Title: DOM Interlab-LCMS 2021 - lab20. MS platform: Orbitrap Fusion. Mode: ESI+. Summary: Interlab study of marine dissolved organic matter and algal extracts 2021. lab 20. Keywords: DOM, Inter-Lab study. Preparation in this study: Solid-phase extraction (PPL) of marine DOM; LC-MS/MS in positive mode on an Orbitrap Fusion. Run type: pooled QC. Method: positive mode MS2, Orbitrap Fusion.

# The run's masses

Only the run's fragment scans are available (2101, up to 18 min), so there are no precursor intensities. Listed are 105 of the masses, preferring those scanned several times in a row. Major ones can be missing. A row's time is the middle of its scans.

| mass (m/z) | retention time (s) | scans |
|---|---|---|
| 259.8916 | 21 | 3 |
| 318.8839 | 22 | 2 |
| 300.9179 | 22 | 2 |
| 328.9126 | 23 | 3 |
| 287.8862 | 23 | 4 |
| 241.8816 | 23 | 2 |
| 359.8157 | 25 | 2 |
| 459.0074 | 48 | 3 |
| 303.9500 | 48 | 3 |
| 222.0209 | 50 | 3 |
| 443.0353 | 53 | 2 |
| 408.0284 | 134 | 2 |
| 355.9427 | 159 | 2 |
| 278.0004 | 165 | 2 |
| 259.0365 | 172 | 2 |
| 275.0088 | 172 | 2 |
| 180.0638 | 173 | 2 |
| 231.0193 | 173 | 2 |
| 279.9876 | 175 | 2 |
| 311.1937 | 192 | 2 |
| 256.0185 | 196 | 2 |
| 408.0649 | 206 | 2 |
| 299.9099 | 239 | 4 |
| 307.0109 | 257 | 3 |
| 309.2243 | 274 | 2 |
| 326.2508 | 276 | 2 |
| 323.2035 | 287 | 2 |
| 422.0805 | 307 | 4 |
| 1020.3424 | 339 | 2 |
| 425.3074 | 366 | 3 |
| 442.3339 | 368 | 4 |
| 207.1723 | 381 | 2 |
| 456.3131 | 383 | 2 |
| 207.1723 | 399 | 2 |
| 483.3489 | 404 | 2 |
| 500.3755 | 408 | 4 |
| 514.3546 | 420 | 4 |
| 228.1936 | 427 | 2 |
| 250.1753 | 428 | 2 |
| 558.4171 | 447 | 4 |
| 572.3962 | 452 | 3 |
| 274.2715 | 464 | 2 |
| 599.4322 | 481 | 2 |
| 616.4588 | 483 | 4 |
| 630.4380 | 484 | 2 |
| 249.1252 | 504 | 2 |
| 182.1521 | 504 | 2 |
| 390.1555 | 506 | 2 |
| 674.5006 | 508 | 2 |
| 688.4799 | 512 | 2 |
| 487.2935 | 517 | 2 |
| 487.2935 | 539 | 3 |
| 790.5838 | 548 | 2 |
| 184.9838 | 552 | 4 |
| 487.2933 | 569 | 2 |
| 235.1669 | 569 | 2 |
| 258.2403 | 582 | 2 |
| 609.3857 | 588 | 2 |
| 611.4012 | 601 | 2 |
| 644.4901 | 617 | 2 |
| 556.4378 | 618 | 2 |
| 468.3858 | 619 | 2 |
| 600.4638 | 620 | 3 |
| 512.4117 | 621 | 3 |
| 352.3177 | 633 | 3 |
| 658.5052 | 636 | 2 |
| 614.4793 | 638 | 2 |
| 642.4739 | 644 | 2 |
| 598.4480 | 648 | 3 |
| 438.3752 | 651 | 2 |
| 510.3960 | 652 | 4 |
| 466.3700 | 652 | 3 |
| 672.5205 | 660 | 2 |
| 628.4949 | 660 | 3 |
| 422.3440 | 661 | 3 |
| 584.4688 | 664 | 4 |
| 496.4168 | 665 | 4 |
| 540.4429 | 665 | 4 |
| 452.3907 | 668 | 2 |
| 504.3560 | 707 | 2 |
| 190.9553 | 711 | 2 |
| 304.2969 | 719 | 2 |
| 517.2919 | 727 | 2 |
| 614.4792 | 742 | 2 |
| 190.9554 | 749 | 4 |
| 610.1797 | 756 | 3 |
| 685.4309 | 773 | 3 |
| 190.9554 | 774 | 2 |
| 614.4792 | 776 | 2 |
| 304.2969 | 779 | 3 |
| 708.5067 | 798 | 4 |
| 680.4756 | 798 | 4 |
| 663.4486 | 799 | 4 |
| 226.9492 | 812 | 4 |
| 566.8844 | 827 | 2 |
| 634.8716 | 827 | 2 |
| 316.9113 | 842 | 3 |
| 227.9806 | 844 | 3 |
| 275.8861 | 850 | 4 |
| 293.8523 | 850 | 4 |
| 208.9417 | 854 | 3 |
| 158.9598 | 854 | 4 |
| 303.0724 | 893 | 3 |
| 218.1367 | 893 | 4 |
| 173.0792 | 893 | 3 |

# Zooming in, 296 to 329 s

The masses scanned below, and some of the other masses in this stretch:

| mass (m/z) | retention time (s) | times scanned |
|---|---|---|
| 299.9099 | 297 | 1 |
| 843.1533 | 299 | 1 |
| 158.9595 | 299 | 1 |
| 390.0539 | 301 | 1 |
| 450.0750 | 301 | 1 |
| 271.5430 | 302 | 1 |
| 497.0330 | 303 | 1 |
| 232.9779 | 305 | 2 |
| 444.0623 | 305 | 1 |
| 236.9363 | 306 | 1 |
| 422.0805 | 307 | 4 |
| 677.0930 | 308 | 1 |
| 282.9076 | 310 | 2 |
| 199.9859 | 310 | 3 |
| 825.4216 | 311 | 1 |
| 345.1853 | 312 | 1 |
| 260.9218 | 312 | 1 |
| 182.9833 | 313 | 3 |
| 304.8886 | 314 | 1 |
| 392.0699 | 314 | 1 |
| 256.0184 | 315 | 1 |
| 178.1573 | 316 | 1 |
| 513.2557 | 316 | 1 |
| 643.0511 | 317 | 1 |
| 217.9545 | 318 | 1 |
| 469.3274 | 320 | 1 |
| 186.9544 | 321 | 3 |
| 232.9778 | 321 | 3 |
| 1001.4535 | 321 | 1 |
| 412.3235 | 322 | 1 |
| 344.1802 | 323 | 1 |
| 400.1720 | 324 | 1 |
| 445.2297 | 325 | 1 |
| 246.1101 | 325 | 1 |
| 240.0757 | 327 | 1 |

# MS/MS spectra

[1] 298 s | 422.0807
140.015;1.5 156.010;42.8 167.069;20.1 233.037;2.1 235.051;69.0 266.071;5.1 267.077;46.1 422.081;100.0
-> Ion C18H20N3O5S2+, likely [M+H]+ of C18H19N3O5S2; structure open. Confidence 0.77.
Peak formulas, by exact mass:
- 156.010 C6H6NO2S+
- 167.069 C9H11O3+
- 235.051 C11H11N2O2S+
- 266.071 C15H12N3S+
- 267.077 C12H15N2O3S+
- 422.081 precursor

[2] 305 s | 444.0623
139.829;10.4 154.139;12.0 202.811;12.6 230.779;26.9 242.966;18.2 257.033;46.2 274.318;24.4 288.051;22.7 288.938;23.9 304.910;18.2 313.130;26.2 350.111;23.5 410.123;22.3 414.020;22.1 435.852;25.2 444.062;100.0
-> Appears at about the same time as scan 1, and together they fit one molecule, C18H19N3O5S2, as [M+H]+ there and [M+Na]+ here. So this ion is probably C18H19N3NaO5S2+.

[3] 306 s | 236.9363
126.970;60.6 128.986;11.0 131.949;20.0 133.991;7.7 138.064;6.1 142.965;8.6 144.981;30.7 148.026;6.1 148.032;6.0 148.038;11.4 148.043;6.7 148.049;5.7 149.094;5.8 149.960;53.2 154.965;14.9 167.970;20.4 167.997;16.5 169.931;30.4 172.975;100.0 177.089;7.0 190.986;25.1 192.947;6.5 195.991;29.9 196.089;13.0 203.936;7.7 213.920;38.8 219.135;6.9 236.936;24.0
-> Likely inorganic or metal-containing ion. Confidence 0.80.

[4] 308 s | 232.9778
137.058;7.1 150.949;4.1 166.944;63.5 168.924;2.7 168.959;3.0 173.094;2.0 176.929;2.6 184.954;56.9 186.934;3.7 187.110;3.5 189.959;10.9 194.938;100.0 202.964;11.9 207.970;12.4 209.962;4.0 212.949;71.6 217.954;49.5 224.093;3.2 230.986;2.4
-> Likely inorganic or metal-containing ion. Confidence 0.80.

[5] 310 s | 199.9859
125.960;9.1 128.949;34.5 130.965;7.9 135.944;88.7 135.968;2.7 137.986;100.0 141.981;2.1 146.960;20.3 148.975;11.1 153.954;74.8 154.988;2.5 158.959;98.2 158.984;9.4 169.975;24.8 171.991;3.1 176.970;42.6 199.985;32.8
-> Likely inorganic or metal-containing ion. Confidence 0.80.

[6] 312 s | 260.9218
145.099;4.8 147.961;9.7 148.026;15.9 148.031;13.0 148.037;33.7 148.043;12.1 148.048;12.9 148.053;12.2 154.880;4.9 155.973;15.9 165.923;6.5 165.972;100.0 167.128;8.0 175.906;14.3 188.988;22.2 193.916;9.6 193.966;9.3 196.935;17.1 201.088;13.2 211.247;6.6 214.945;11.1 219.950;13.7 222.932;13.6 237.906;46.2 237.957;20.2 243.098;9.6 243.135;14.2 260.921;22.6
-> Likely inorganic or metal-containing ion. Confidence 0.80.

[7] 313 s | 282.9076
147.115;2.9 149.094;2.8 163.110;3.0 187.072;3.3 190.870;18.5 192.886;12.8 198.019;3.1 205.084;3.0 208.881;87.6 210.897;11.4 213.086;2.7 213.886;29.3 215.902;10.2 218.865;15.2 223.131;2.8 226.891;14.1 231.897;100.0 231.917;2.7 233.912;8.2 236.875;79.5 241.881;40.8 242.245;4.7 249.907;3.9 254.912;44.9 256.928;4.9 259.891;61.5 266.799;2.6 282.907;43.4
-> Likely inorganic or metal-containing ion. Confidence 0.80.

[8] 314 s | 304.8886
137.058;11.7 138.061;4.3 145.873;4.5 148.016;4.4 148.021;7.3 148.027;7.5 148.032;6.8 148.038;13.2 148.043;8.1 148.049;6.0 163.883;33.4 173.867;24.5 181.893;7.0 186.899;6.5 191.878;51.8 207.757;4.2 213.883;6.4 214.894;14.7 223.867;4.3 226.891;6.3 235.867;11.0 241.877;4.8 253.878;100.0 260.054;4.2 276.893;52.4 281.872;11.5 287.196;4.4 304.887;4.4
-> Likely inorganic or metal-containing ion. Confidence 0.80.

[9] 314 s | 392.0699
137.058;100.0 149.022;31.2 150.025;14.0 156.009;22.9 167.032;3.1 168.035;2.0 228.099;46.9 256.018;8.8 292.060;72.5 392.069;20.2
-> [M+H]+ of C17H17N3O4S2; a weak lead is COc1cccc(CNc2ccc(S(=O)(=O)Nc3nccs3)cc2)c1O or something close to it. Confidence 0.52. Class: Benzene and substituted derivatives.
Peak formulas, by exact mass:
- 137.058 C8H9O2+
- 149.022 C8H5O3+
- 156.009 C6H6NO2S+
- 228.099 C14H14NO2+
- 256.018 C9H10N3O2S2+
- 292.060 C14H14NO4S+
- 392.069 precursor
Ranked candidates for C17H17N3O4S2 [M+H]+:
- COc1cccc(CNc2ccc(S(=O)(=O)Nc3nccs3)cc2)c1O (26%)
- COc1cc(CNc2ccc(S(=O)(=O)Nc3nccs3)cc2)ccc1O (in silico) (7%)
- something else (67%)

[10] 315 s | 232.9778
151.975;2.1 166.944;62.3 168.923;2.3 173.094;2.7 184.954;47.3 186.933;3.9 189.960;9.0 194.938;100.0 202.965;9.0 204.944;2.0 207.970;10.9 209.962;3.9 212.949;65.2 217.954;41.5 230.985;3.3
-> Likely inorganic or metal-containing ion. Confidence 0.80.

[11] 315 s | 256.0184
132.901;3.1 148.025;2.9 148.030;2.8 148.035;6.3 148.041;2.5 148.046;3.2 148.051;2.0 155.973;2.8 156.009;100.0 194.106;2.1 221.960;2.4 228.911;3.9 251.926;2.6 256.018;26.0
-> Sulfathiazole, Nc1ccc(S(=O)(=O)Nc2nccs2)cc1 or a close isomer (C9H9N3O2S2, [M+H]+). Confidence 0.91. Class: Benzene and substituted derivatives.
Peak formulas, by exact mass:
- 156.009 C6H6NO2S+
- 256.018 precursor
Ranked candidates for C9H9N3O2S2 [M+H]+:
- Sulfathiazole, Nc1ccc(S(=O)(=O)Nc2nccs2)cc1 (45%)
- something else (55%)

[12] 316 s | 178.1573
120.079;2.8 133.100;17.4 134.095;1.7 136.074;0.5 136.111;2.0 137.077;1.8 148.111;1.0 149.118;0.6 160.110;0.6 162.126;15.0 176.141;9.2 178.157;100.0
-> Ion C12H20N+, likely [M+H]+ of C12H19N; structure open. Confidence 0.98. Class: Benzene and substituted derivatives.
Peak formulas, by exact mass:
- 120.079 C8H10N+
- 133.100 C10H13+
- 134.095 C9H12N+
- 136.111 C9H14N+
- 148.111 C10H14N+
- 162.126 C11H16N+
- 178.157 precursor
Ranked candidates for C12H19N [M+H]+:
- 2,6-Diisopropylaniline, CC(C)c1cccc(C(C)C)c1N (31%)
- something else (69%)

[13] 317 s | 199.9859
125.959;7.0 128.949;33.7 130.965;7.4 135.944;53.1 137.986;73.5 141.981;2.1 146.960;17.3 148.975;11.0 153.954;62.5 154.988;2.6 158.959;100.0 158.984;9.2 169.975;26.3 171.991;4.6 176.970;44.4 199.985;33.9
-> Likely inorganic or metal-containing ion. Confidence 0.80.

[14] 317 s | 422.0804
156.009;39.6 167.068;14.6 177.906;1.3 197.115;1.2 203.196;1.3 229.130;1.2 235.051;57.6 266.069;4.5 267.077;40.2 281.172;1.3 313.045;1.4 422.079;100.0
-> Ion C18H20N3O5S2+, likely [M+H]+ of C18H19N3O5S2; structure open. Confidence 0.77. Class: Benzene and substituted derivatives.
Peak formulas, by exact mass:
- 156.009 C6H6NO2S+
- 167.068 C9H11O3+
- 235.051 C11H11N2O2S+
- 267.077 C12H15N2O3S+
- 422.079 precursor

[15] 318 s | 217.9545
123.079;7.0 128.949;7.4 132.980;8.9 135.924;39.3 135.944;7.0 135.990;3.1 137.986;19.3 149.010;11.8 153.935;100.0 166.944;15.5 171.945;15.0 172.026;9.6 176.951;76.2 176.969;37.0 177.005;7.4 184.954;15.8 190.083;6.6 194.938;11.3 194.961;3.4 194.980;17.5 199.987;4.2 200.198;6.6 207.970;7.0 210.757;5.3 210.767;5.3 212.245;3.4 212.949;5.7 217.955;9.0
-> Likely inorganic or metal-containing ion. Confidence 0.80.

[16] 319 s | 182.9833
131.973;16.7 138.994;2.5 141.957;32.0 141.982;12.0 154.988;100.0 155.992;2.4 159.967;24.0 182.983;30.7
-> Likely inorganic or metal-containing ion. Confidence 0.80.

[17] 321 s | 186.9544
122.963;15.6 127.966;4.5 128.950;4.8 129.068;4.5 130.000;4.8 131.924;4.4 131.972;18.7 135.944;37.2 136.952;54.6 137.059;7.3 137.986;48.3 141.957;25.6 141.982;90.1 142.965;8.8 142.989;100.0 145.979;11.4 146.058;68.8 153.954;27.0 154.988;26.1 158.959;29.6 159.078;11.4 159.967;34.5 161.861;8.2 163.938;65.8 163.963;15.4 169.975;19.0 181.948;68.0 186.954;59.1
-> Likely inorganic or metal-containing ion. Confidence 0.80.

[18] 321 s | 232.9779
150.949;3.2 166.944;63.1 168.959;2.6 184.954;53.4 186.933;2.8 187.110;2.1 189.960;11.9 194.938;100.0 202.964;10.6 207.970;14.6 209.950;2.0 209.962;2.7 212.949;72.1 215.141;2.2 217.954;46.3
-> Likely inorganic or metal-containing ion. Confidence 0.80.

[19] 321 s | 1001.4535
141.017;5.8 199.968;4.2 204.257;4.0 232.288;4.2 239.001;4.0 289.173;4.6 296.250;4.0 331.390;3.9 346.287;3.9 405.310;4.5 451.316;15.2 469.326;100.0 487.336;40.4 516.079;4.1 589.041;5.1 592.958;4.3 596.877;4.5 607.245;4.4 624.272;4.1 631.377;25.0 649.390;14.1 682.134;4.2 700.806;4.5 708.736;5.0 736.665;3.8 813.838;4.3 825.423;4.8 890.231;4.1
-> [M+H]+ of C48H72O22; a weak lead is CC1(C(=O)OC2OC(CO)C(O)C(O)C2O)CCC2(C)CCC3(C)C(=CC(=O)C4C5(C)CCC(OC6OC(C(=O)O)C(O)C(O)C6OC6OC(C(=O)O)C(O)C(O)C6O)C(C)(CO)C5CCC43C)C2C1 or something close to it. Confidence 0.52. Class: Prenol lipids.
Peak formulas, by exact mass:
- 141.017 C6H5O4+
- 405.310 C29H41O+
- 451.316 C30H43O3+
- 469.326 C30H45O4+
- 487.336 C30H47O5+
- 631.377 C36H55O9+
Ranked candidates for C48H72O22 [M+H]+:
- CC1(C(=O)OC2OC(CO)C(O)C(O)C2O)CCC2(C)CCC3(C)C(=CC(=O)C4C5(C)CCC(OC6OC(C(=O)O)C(O)C(O)C6OC6OC(C(=O)O)C(O)C(O)C6O)C(C)(CO)C5CCC43C)C2C1 (16%)
- something else (84%)

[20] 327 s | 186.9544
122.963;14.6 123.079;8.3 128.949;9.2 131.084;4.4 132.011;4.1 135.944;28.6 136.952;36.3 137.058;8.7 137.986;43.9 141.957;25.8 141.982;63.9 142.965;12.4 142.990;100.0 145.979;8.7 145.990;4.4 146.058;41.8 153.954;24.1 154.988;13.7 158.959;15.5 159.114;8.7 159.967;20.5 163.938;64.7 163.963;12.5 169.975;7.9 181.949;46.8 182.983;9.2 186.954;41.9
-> Likely inorganic or metal-containing ion. Confidence 0.80.

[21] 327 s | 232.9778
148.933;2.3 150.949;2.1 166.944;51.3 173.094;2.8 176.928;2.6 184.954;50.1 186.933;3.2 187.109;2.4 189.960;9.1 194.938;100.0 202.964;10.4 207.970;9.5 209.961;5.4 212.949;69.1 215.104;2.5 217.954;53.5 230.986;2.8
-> Likely inorganic or metal-containing ion. Confidence 0.80.

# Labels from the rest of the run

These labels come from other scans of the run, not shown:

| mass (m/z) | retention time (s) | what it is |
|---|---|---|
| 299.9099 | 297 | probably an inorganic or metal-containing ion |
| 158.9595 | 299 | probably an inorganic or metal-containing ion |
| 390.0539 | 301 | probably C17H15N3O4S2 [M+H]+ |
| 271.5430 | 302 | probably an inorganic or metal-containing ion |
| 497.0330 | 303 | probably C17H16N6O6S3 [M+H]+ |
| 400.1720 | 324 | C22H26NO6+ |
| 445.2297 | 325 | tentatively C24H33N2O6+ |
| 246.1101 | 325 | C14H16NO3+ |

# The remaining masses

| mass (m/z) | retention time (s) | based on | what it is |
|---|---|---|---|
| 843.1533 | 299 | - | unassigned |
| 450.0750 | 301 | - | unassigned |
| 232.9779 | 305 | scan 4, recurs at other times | probably an inorganic or metal-containing ion (perhaps background, or a peak's tail) |
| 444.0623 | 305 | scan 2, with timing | probably [M+Na]+ of the molecule that gives 422.0805 (C18H19N3O5S2) |
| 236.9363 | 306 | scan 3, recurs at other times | probably an inorganic or metal-containing ion (perhaps background, or a peak's tail) |
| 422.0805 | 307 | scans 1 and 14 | probably C18H19N3O5S2 [M+H]+ |
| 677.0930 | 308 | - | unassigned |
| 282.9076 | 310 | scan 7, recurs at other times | probably an inorganic or metal-containing ion (perhaps background, or a peak's tail) |
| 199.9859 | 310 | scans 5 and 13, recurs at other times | probably an inorganic or metal-containing ion (perhaps background, or a peak's tail) |
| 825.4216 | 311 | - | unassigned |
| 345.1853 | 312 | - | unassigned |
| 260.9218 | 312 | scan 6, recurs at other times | probably an inorganic or metal-containing ion (perhaps background, or a peak's tail) |
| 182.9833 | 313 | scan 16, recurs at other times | probably an inorganic or metal-containing ion (perhaps background, or a peak's tail) |
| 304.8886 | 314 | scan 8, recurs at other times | probably an inorganic or metal-containing ion (perhaps background, or a peak's tail) |
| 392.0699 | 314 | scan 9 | tentatively COc1cccc(CNc2ccc(S(=O)(=O)Nc3nccs3)cc2)c1O or an isomer, C17H17N3O4S2 [M+H]+ |
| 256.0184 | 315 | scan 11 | Sulfathiazole or an isomer, C9H9N3O2S2 [M+H]+, often an added standard |
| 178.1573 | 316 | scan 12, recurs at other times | probably C12H19N [M+H]+ (perhaps background, or a peak's tail) |
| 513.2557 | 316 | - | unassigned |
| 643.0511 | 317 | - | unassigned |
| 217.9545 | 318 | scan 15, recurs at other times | probably an inorganic or metal-containing ion (perhaps background, or a peak's tail) |
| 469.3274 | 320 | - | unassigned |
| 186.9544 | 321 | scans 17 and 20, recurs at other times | probably an inorganic or metal-containing ion (perhaps background, or a peak's tail) |
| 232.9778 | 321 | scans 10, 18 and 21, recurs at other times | probably an inorganic or metal-containing ion (perhaps background, or a peak's tail) |
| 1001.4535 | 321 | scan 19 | tentatively CC1(C(=O)OC2OC(CO)C(O)C(O)C2O)CCC2(C)CCC3(C)C(=CC(=O)C4C5(C)CCC(OC6OC(C(=O)O)C(O)C(O)C6OC6OC(C(=O)O)C(O)C(O)C6O)C(C)(CO)C5CCC43C)C2C1 or an isomer, C48H72O22 [M+H]+ |
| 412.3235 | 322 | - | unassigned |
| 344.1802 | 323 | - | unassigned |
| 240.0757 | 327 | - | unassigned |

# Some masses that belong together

- At 307 s, 2 masses probably come from one molecule, C18H19N3O5S2: 422.0805 [M+H]+ and 444.0623 [M+Na]+.